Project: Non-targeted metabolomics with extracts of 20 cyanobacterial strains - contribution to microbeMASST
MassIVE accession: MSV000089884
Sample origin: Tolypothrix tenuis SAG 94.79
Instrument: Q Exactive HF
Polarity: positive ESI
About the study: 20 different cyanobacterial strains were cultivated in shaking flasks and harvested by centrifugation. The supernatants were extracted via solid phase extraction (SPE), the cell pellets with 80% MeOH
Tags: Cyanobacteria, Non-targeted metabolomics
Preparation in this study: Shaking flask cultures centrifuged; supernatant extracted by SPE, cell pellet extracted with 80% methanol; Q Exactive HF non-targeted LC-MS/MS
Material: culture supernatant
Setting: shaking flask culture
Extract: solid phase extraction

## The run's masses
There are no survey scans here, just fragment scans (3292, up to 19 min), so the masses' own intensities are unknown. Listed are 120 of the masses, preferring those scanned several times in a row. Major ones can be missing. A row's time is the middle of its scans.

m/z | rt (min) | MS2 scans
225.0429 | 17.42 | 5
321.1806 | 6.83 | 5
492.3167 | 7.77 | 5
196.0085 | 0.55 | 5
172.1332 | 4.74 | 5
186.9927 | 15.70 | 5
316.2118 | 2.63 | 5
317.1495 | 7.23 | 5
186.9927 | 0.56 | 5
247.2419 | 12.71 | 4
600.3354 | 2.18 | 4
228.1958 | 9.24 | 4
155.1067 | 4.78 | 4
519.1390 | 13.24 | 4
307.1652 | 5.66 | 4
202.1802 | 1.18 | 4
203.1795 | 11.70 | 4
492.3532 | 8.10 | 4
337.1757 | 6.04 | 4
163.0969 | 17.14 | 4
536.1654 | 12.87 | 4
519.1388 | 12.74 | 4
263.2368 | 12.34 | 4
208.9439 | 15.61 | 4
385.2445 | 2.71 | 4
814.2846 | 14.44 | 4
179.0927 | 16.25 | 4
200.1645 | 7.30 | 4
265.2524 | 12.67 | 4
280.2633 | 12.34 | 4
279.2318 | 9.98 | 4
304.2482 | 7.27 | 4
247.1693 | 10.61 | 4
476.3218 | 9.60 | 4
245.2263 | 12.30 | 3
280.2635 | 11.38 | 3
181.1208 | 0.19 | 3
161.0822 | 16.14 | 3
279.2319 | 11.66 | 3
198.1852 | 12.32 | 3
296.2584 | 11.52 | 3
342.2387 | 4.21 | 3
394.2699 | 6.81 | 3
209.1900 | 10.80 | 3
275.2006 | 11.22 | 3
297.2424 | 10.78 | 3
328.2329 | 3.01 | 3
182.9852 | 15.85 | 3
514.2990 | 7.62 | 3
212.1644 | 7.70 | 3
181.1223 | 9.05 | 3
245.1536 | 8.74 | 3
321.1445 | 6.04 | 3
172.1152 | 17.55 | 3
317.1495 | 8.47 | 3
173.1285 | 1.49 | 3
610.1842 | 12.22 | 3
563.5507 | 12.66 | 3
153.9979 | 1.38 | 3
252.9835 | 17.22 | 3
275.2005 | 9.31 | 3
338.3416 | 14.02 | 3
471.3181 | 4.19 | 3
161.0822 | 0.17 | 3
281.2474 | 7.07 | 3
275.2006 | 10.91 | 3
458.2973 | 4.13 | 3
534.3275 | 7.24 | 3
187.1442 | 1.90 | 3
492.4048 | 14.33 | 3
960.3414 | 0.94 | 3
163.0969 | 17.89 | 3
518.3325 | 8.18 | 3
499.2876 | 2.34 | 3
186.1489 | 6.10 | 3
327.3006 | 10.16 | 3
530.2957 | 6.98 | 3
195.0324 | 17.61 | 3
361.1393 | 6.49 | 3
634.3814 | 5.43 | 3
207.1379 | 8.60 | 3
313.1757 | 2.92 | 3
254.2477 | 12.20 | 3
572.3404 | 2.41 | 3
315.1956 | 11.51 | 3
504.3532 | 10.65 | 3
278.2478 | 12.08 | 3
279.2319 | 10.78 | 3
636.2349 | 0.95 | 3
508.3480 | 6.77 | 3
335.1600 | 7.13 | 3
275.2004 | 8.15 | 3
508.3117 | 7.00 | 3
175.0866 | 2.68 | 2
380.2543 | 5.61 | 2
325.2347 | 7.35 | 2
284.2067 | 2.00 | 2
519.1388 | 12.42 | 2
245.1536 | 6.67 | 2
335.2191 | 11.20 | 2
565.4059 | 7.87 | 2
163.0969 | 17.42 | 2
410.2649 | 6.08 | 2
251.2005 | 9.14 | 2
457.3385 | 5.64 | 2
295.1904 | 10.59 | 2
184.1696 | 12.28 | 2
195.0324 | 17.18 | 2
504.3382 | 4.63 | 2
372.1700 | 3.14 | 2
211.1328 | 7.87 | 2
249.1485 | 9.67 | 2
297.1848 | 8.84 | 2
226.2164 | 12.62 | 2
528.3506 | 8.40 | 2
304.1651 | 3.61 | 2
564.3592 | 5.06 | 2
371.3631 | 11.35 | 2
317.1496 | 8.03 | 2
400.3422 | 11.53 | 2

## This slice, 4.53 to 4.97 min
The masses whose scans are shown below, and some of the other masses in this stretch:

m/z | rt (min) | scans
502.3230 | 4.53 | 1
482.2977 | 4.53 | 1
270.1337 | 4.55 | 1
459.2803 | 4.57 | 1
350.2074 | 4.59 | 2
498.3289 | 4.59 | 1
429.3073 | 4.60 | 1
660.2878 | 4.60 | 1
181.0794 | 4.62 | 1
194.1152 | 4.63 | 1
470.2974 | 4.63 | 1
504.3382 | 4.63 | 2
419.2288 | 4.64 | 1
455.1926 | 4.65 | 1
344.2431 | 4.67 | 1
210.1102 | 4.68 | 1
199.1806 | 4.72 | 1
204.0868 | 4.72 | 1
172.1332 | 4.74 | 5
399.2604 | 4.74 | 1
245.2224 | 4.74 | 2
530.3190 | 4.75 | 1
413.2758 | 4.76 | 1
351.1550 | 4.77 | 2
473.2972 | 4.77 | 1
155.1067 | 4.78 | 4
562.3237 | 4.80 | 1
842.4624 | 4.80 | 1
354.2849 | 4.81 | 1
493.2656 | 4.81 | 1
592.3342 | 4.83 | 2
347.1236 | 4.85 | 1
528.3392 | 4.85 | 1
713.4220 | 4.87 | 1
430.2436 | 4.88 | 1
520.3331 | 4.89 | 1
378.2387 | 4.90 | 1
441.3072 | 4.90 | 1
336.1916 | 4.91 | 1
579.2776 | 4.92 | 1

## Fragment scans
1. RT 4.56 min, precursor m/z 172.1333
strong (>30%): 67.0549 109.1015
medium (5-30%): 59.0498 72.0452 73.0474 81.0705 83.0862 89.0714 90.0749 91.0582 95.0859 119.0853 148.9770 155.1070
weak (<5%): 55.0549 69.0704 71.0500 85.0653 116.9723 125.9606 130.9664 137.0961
Composition C9H18NO2+; not identified further. Confidence 1.00.
Assigned peaks: 59.0498 C3H7O+; 67.0549 C5H7+; 71.0500 C4H7O+; 81.0705 C6H9+ loss of C3H9NO2; 83.0862 C6H11+ loss of C3H7NO2; 95.0859 C7H11+ loss of C2H7NO2; 109.1015 C8H13+ loss of CH5NO2; 119.0853 C9H11+ loss of 2 H2O + NH3; 137.0961 C9H13O+ loss of H2O + NH3; 155.1070 C9H15O2+ loss of NH3

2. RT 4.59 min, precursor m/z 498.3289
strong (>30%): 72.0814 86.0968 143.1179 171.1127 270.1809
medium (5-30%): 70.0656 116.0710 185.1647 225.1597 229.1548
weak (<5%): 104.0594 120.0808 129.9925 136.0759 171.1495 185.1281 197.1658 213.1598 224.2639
Composition C24H44N5O6+; not identified further. Confidence 1.00.
Assigned peaks: 70.0656 C4H8N+; 72.0814 C4H10N+; 86.0968 C5H12N+; 116.0710 C5H10NO2+; 143.1179 C7H15N2O+; 171.1127 C8H15N2O2+; 185.1647 C10H21N2O+; 225.1597 C12H21N2O2+; 229.1548 C11H21N2O3+; 270.1809 C13H24N3O3+

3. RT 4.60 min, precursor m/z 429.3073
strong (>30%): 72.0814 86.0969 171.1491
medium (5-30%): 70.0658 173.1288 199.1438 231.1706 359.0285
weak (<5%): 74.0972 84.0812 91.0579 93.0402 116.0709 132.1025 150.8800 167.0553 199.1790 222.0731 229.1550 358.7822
Ion C21H41N4O5+, likely [M+H]+ of C21H40N4O5; structure open. A better scan would help confirm this. Confidence 0.86.
Assigned peaks: 70.0658 C4H8N+; 72.0814 C4H10N+; 86.0969 C5H12N+; 116.0709 C5H10NO2+; 171.1491 C9H19N2O+; 173.1288 C8H17N2O2+; 199.1438 C10H19N2O2+; 229.1550 C11H21N2O3+; 231.1706 C11H23N2O3+

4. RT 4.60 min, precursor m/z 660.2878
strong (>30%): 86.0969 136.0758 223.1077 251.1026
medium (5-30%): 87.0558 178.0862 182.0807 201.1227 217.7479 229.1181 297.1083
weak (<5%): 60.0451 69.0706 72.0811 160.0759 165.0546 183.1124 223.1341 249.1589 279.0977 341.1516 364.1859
Tentative composition C31H42N5O11+. Confidence 0.57.
Assigned peaks: 69.0706 C5H9+; 86.0969 C5H12N+; 87.0558 C3H7N2O+; 136.0758 C8H10NO+; 178.0862 C10H12NO2+; 182.0807 C9H12NO3+; 223.1077 C11H15N2O3+; 229.1181 C10H17N2O4+; 251.1026 C12H15N2O4+; 297.1083 C13H17N2O6+

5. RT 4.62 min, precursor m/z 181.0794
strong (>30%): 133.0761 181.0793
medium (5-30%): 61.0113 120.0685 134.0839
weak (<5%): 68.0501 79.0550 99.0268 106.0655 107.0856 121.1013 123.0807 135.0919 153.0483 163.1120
Composition C9H13N2S+; not identified further. Confidence 0.96.
Assigned peaks: 61.0113 C2H5S+; 133.0761 C8H9N2+ loss of CH4S; 134.0839 C8H10N2+•; 153.0483 C7H9N2S+ loss of C2H4; 181.0793 precursor

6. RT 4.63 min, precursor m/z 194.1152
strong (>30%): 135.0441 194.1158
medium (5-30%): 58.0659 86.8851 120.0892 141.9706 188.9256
Composition C9H17NNaO2+; not identified further. Another ion of the same compound would help confirm this.

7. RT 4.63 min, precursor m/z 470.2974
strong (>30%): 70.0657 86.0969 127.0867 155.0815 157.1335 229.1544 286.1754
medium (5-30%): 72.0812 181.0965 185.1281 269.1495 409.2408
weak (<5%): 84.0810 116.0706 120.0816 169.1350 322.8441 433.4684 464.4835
Tentative composition C22H40N5O6+. The call may need more than this one scan. Confidence 0.67.
Candidates for C22H39N5O6 [M+H]+, with the chance of each: Gln-Leu-Leu-Pro, CC(C)CC(NC(=O)C(N)CCC(N)=O)C(=O)NC(CC(C)C)C(=O)N1CCCC1C(=O)O 15%; none of these 85%
Assigned peaks: 70.0657 C4H8N+; 72.0812 C4H10N+; 86.0969 C5H12N+; 120.0816 C8H10N+; 127.0867 C6H11N2O+; 155.0815 C7H11N2O2+; 157.1335 C8H17N2O+; 181.0965 C7H11N5O+•; 185.1281 C9H17N2O2+; 229.1544 C11H21N2O3+; 269.1495 C13H21N2O4+

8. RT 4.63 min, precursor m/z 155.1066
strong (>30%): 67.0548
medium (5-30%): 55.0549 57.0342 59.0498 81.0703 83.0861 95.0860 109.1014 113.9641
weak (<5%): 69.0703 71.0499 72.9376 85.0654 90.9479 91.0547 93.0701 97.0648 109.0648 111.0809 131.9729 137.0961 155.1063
Composition C9H15O2+; not identified further. May be an in-source fragment. Confidence 1.00.
Assigned peaks: 55.0549 C4H7+; 57.0342 C3H5O+ loss of C6H10O; 59.0498 C3H7O+ loss of C6H8O; 67.0548 C5H7+ loss of C4H8O2; 81.0703 C6H9+ loss of C3H6O2; 83.0861 C6H11+ loss of C3H4O2; 95.0860 C7H11+ loss of C2H4O2; 109.1014 C8H13+ loss of CH2O2; 155.1063 precursor

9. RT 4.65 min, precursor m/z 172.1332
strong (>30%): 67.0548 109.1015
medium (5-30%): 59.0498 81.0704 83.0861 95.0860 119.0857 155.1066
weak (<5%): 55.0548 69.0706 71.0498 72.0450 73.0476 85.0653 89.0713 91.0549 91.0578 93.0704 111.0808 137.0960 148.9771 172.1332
Composition C9H18NO2+; not identified further. Confidence 1.00.
Assigned peaks: 55.0548 C4H7+; 59.0498 C3H7O+; 67.0548 C5H7+; 81.0704 C6H9+ loss of C3H9NO2; 83.0861 C6H11+ loss of C3H7NO2; 95.0860 C7H11+ loss of C2H7NO2; 109.1015 C8H13+ loss of CH5NO2; 119.0857 C9H11+ loss of 2 H2O + NH3; 137.0960 C9H13O+ loss of H2O + NH3; 155.1066 C9H15O2+ loss of NH3; 172.1332 precursor

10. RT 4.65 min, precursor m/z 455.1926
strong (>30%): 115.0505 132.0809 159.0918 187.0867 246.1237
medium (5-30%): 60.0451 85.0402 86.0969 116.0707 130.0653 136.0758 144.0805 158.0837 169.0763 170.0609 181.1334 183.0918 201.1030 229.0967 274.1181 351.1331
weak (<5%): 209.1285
Likely NC(CO)C(=O)NC(Cc1c[nH]c2ccccc12)C(=O)NC(Cc1ccc(O)cc1)C(=O)O or a close isomer (C23H26N4O6, [M+H]+). Confidence 0.75.
Assigned peaks: 60.0451 C2H6NO+; 85.0402 C3H5N2O+; 86.0969 C5H12N+; 115.0505 C4H7N2O2+; 116.0707 C5H10NO2+; 130.0653 C9H8N+; 132.0809 C9H10N+; 136.0758 C8H10NO+; 144.0805 C10H10N+; 158.0837 C10H10N2+•; 159.0918 C10H11N2+; 169.0763 C11H9N2+; 170.0609 C11H8NO+; 181.1334 C10H17N2O+; 183.0918 C12H11N2+; 187.0867 C11H11N2O+; 201.1030 C12H13N2O+; 209.1285 C11H17N2O2+; 229.0967 C13H13N2O2+; 246.1237 C13H16N3O2+

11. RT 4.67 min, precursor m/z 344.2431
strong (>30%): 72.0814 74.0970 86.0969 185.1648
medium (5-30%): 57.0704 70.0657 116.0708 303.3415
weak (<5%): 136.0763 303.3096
Composition C18H34NO5+; not identified further. Confidence 0.94.
Assigned peaks: 57.0704 C4H9+; 70.0657 C4H8N+; 72.0814 C4H10N+; 74.0970 C4H12N+; 86.0969 C5H12N+; 116.0708 C5H10NO2+; 136.0763 C8H10NO+

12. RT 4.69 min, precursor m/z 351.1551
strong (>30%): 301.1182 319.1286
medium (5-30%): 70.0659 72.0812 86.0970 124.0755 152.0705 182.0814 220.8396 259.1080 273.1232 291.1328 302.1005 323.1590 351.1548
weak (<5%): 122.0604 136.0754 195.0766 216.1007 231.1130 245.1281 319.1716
Ion C17H23N2O6+, likely [M+H]+ of C17H22N2O6; structure open. Confidence 0.75.
Assigned peaks: 70.0659 C4H8N+; 72.0812 C4H10N+; 86.0970 C5H12N+; 122.0604 C7H8NO+; 124.0755 C7H10NO+; 152.0705 C8H10NO2+; 182.0814 C9H12NO3+; 259.1080 C14H15N2O3+ loss of C3H8O3; 273.1232 C15H17N2O3+ loss of C2H6O3; 301.1182 C16H17N2O4+; 319.1286 C16H19N2O5+ loss of CH4O; 351.1548 precursor

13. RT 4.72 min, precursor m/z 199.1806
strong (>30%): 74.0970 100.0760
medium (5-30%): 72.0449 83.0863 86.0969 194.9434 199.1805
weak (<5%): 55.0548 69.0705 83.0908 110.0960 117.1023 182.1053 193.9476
Ion C11H23N2O+, likely [M+H]+ of C11H22N2O; structure open. Confidence 0.95.
Candidates for C11H22N2O [M+H]+, with the chance of each: 3-cyclohexyl-1,1-diethylurea, CCN(CC)C(=O)NC1CCCCC1 20%; none of these 80%
Assigned peaks: 55.0548 C4H7+; 72.0449 C3H6NO+; 74.0970 C4H12N+; 83.0863 C6H11+; 86.0969 C5H12N+; 100.0760 C5H10NO+ loss of C6H13N; 199.1805 precursor

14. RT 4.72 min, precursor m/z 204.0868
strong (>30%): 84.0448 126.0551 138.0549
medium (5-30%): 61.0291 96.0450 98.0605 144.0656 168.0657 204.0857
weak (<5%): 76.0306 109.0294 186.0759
Level 2: N-acetylglucosamine | C8H15NO6 | [M+H-H2O]+ | C1(O)C(O)C(CO)OC(O)C1N=C(C)O.
Assigned peaks: 61.0291 C2H5O2+; 84.0448 C4H6NO+; 96.0450 C5H6NO+; 98.0605 C5H8NO+; 109.0294 C6H5O2+; 126.0551 C6H8NO2+ loss of C2H6O3; 138.0549 C7H8NO2+; 144.0656 C6H10NO3+ loss of C2H4O2; 168.0657 C8H10NO3+ loss of 2 H2O; 186.0759 C8H12NO4+ loss of H2O; 204.0857 precursor

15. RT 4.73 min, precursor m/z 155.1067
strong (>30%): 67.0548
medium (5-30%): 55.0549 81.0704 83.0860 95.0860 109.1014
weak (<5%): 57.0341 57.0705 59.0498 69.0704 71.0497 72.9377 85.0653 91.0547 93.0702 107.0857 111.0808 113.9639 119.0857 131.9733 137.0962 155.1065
Ion C9H15O2+, likely [M+H]+ of C9H14O2; structure open. Confidence 0.84.
Assigned peaks: 55.0549 C4H7+; 57.0341 C3H5O+ loss of C6H10O; 59.0498 C3H7O+ loss of C6H8O; 67.0548 C5H7+ loss of C4H8O2; 81.0704 C6H9+ loss of C3H6O2; 83.0860 C6H11+ loss of C3H4O2; 91.0547 C7H7+; 95.0860 C7H11+ loss of C2H4O2; 109.1014 C8H13+ loss of CH2O2; 155.1065 precursor

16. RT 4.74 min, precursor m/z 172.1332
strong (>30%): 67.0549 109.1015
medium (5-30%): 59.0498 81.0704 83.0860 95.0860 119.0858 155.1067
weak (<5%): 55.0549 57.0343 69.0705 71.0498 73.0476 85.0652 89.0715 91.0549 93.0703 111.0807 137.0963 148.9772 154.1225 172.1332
Elutes with scan 15, and the two masses fit one molecule, C9H14O2, as [M+H]+ there and [M+NH4]+ here. The ion is then C9H18NO2+.
Assigned peaks: 59.0498 C3H7O+; 67.0549 C5H7+; 81.0704 C6H9+ loss of C3H9NO2; 83.0860 C6H11+ loss of C3H7NO2; 95.0860 C7H11+ loss of C2H7NO2; 109.1015 C8H13+ loss of CH5NO2; 119.0858 C9H11+ loss of 2 H2O + NH3; 137.0963 C9H13O+ loss of H2O + NH3; 155.1067 C9H15O2+ loss of NH3; 172.1332 precursor

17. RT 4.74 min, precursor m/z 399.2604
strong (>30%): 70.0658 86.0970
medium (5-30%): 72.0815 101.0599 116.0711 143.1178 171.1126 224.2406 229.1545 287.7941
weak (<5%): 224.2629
Tentatively Ile-Gly-Leu-Pro, CCC(C)C(N)C(=O)NCC(=O)NC(CC(C)C)C(=O)N1CCCC1C(=O)O or a related isomer (C19H34N4O5, [M+H]+). Confidence 0.52.
Assigned peaks: 70.0658 C4H8N+; 72.0815 C4H10N+; 86.0970 C5H12N+; 101.0599 C5H9O2+; 116.0711 C5H10NO2+; 143.1178 C7H15N2O+; 171.1126 C8H15N2O2+; 229.1545 C11H21N2O3+

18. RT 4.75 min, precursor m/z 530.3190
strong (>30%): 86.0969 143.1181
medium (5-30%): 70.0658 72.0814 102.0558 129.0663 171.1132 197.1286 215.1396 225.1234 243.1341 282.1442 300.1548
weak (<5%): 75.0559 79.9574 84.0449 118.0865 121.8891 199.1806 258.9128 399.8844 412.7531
Ion C24H44N5O8+, likely [M+H]+ of C24H43N5O8; structure open. A better scan would help confirm this. Confidence 0.84.
Assigned peaks: 70.0658 C4H8N+; 72.0814 C4H10N+; 75.0559 C2H7N2O+; 84.0449 C4H6NO+; 86.0969 C5H12N+; 102.0558 C4H8NO2+; 118.0865 C5H12NO2+; 129.0663 C5H9N2O2+; 143.1181 C7H15N2O+; 171.1132 C8H15N2O2+; 197.1286 C10H17N2O2+; 199.1806 C11H23N2O+; 215.1396 C10H19N2O3+; 225.1234 C11H17N2O3+; 243.1341 C11H19N2O4+

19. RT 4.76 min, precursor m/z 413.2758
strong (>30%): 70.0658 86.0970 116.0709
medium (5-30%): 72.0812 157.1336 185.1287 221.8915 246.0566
Ion C20H37N4O5+, likely [M+H]+ of C20H36N4O5; structure open. Confidence 0.97.
Assigned peaks: 70.0658 C4H8N+; 72.0812 C4H10N+; 86.0970 C5H12N+; 116.0709 C5H10NO2+; 157.1336 C8H17N2O+; 185.1287 C9H17N2O2+

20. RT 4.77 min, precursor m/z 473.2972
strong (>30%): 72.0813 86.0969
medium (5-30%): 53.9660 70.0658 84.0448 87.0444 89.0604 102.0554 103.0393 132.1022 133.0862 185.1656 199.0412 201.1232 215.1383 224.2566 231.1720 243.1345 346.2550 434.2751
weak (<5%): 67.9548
Ion C22H41N4O7+, likely [M+H]+ of C22H40N4O7; structure open. Confidence 0.94.
Assigned peaks: 70.0658 C4H8N+; 72.0813 C4H10N+; 84.0448 C4H6NO+; 86.0969 C5H12N+; 87.0444 C4H7O2+; 89.0604 C4H9O2+; 102.0554 C4H8NO2+; 103.0393 C4H7O3+; 132.1022 C6H14NO2+; 133.0862 C6H13O3+; 185.1656 C10H21N2O+; 201.1232 C9H17N2O3+; 243.1345 C11H19N2O4+

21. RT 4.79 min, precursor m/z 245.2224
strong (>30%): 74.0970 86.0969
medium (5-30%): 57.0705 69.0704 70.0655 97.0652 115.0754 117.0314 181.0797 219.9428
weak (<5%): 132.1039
Tentative composition C13H29N2O2+. Confidence 0.82.
Assigned peaks: 57.0705 C4H9+; 69.0704 C5H9+; 70.0655 C4H8N+; 74.0970 C4H12N+; 86.0969 C5H12N+; 97.0652 C6H9O+; 115.0754 C6H11O2+

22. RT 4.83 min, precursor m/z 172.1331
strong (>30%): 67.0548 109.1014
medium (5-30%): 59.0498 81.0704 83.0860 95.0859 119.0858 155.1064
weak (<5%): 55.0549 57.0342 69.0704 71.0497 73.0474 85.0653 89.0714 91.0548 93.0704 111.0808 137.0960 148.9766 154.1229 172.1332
Appears at about the same time as scan 15, and the two masses fit one molecule, C9H14O2, as [M+H]+ there and [M+NH4]+ here. That would make the ion C9H18NO2+.
Assigned peaks: 55.0549 C4H7+; 59.0498 C3H7O+; 67.0548 C5H7+; 81.0704 C6H9+ loss of C3H9NO2; 83.0860 C6H11+ loss of C3H7NO2; 95.0859 C7H11+ loss of C2H7NO2; 109.1014 C8H13+ loss of CH5NO2; 119.0858 C9H11+ loss of 2 H2O + NH3; 137.0960 C9H13O+ loss of H2O + NH3; 155.1064 C9H15O2+ loss of NH3; 172.1332 precursor

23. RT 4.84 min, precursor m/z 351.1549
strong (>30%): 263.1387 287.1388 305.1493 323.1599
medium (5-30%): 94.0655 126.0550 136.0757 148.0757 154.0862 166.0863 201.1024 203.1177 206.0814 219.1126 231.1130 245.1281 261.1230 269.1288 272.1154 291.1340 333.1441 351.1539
Ion C17H23N2O6+, likely [M+H]+ of C17H22N2O6; structure open. Confidence 0.82.
Assigned peaks: 94.0655 C6H8N+; 126.0550 C6H8NO2+; 136.0757 C8H10NO+; 148.0757 C9H10NO+; 154.0862 C8H12NO2+; 166.0863 C9H12NO2+; 201.1024 C12H13N2O+; 203.1177 C12H15N2O+; 206.0814 C11H12NO3+; 219.1126 C12H15N2O2+; 231.1130 C13H15N2O2+; 245.1281 C14H17N2O2+; 261.1230 C14H17N2O3+ loss of C3H6O3; 263.1387 C14H19N2O3+ loss of C3H4O3; 269.1288 C16H17N2O2+; 287.1388 C16H19N2O3+ loss of CH2O2 + H2O; 291.1340 C15H19N2O4+ loss of C2H4O2; 305.1493 C16H21N2O4+ loss of CH2O2; 323.1599 C16H23N2O5+ loss of CO; 351.1539 precursor

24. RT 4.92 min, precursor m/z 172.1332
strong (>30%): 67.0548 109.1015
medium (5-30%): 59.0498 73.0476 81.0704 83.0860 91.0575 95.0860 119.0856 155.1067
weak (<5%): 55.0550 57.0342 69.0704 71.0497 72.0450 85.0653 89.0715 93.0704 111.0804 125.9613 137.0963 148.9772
Appears at about the same time as scan 15, and the two masses fit one molecule, C9H14O2, as [M+H]+ there and [M+NH4]+ here. So this ion is probably C9H18NO2+.
Assigned peaks: 55.0550 C4H7+; 59.0498 C3H7O+; 67.0548 C5H7+; 81.0704 C6H9+ loss of C3H9NO2; 83.0860 C6H11+ loss of C3H7NO2; 95.0860 C7H11+ loss of C2H7NO2; 109.1015 C8H13+ loss of CH5NO2; 119.0856 C9H11+ loss of 2 H2O + NH3; 137.0963 C9H13O+ loss of H2O + NH3; 155.1067 C9H15O2+ loss of NH3

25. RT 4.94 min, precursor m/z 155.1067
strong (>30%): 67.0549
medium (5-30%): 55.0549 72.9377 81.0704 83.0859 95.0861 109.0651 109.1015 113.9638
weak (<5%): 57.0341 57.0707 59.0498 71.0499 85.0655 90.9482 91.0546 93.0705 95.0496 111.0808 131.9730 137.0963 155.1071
Ion C9H15O2+, likely [M+H]+ of C9H14O2; structure open. Confidence 0.91.
Assigned peaks: 55.0549 C4H7+; 57.0341 C3H5O+ loss of C6H10O; 59.0498 C3H7O+ loss of C6H8O; 67.0549 C5H7+ loss of C4H8O2; 71.0499 C4H7O+ loss of C5H8O; 81.0704 C6H9+ loss of C3H6O2; 83.0859 C6H11+ loss of C3H4O2; 91.0546 C7H7+; 95.0861 C7H11+ loss of C2H4O2; 109.0651 C7H9O+ loss of C2H6O; 109.1015 C8H13+ loss of CH2O2; 155.1071 precursor

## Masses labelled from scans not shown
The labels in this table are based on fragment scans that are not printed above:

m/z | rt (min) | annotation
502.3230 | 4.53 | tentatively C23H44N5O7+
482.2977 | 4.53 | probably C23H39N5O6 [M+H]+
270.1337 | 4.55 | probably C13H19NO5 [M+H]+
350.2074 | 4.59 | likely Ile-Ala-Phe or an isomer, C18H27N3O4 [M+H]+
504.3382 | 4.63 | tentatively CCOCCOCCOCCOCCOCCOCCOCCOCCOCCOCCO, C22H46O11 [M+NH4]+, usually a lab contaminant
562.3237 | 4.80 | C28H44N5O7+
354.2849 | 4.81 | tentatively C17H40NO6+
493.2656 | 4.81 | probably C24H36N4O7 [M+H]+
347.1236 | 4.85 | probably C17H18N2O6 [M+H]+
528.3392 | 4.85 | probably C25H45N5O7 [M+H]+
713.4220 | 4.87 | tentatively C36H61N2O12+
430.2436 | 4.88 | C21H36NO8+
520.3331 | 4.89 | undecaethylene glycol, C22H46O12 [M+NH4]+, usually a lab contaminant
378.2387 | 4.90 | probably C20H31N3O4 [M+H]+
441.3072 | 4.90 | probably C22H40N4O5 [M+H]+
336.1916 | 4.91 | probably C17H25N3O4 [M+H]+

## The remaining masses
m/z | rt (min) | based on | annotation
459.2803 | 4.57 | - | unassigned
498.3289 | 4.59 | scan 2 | C24H44N5O6+
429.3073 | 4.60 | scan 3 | probably C21H40N4O5 [M+H]+
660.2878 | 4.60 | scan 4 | tentatively C31H42N5O11+
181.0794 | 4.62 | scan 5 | C9H13N2S+
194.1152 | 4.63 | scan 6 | probably C9H17NNaO2+
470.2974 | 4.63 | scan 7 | tentatively C22H40N5O6+
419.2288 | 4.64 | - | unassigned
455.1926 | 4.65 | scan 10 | likely NC(CO)C(=O)NC(Cc1c[nH]c2ccccc12)C(=O)NC(Cc1ccc(O)cc1)C(=O)O or an isomer, C23H26N4O6 [M+H]+
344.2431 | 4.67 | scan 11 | C18H34NO5+
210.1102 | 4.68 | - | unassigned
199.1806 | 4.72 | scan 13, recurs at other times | probably C11H22N2O [M+H]+ (perhaps background, or a peak's tail)
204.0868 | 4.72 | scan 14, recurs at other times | putatively N-acetylglucosamine, C8H15NO6 [M+H-H2O]+ (perhaps background, or a peak's tail)
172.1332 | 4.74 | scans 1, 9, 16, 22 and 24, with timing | probably [M+NH4]+ of the molecule that gives 155.1067 (C9H14O2)
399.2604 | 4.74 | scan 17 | tentatively Ile-Gly-Leu-Pro or an isomer, C19H34N4O5 [M+H]+
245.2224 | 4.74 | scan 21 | tentatively C13H29N2O2+
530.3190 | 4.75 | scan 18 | probably C24H43N5O8 [M+H]+
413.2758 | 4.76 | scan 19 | probably C20H36N4O5 [M+H]+
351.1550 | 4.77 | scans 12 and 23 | probably C17H22N2O6 [M+H]+
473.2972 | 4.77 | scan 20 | probably C22H40N4O7 [M+H]+
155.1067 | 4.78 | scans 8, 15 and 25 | probably C9H14O2 [M+H]+
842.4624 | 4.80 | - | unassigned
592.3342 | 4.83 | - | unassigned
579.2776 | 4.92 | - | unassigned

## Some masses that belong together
- At 4.78 min, 2 masses probably come from one molecule, C9H14O2: 155.1067 [M+H]+ and 172.1332 [M+NH4]+.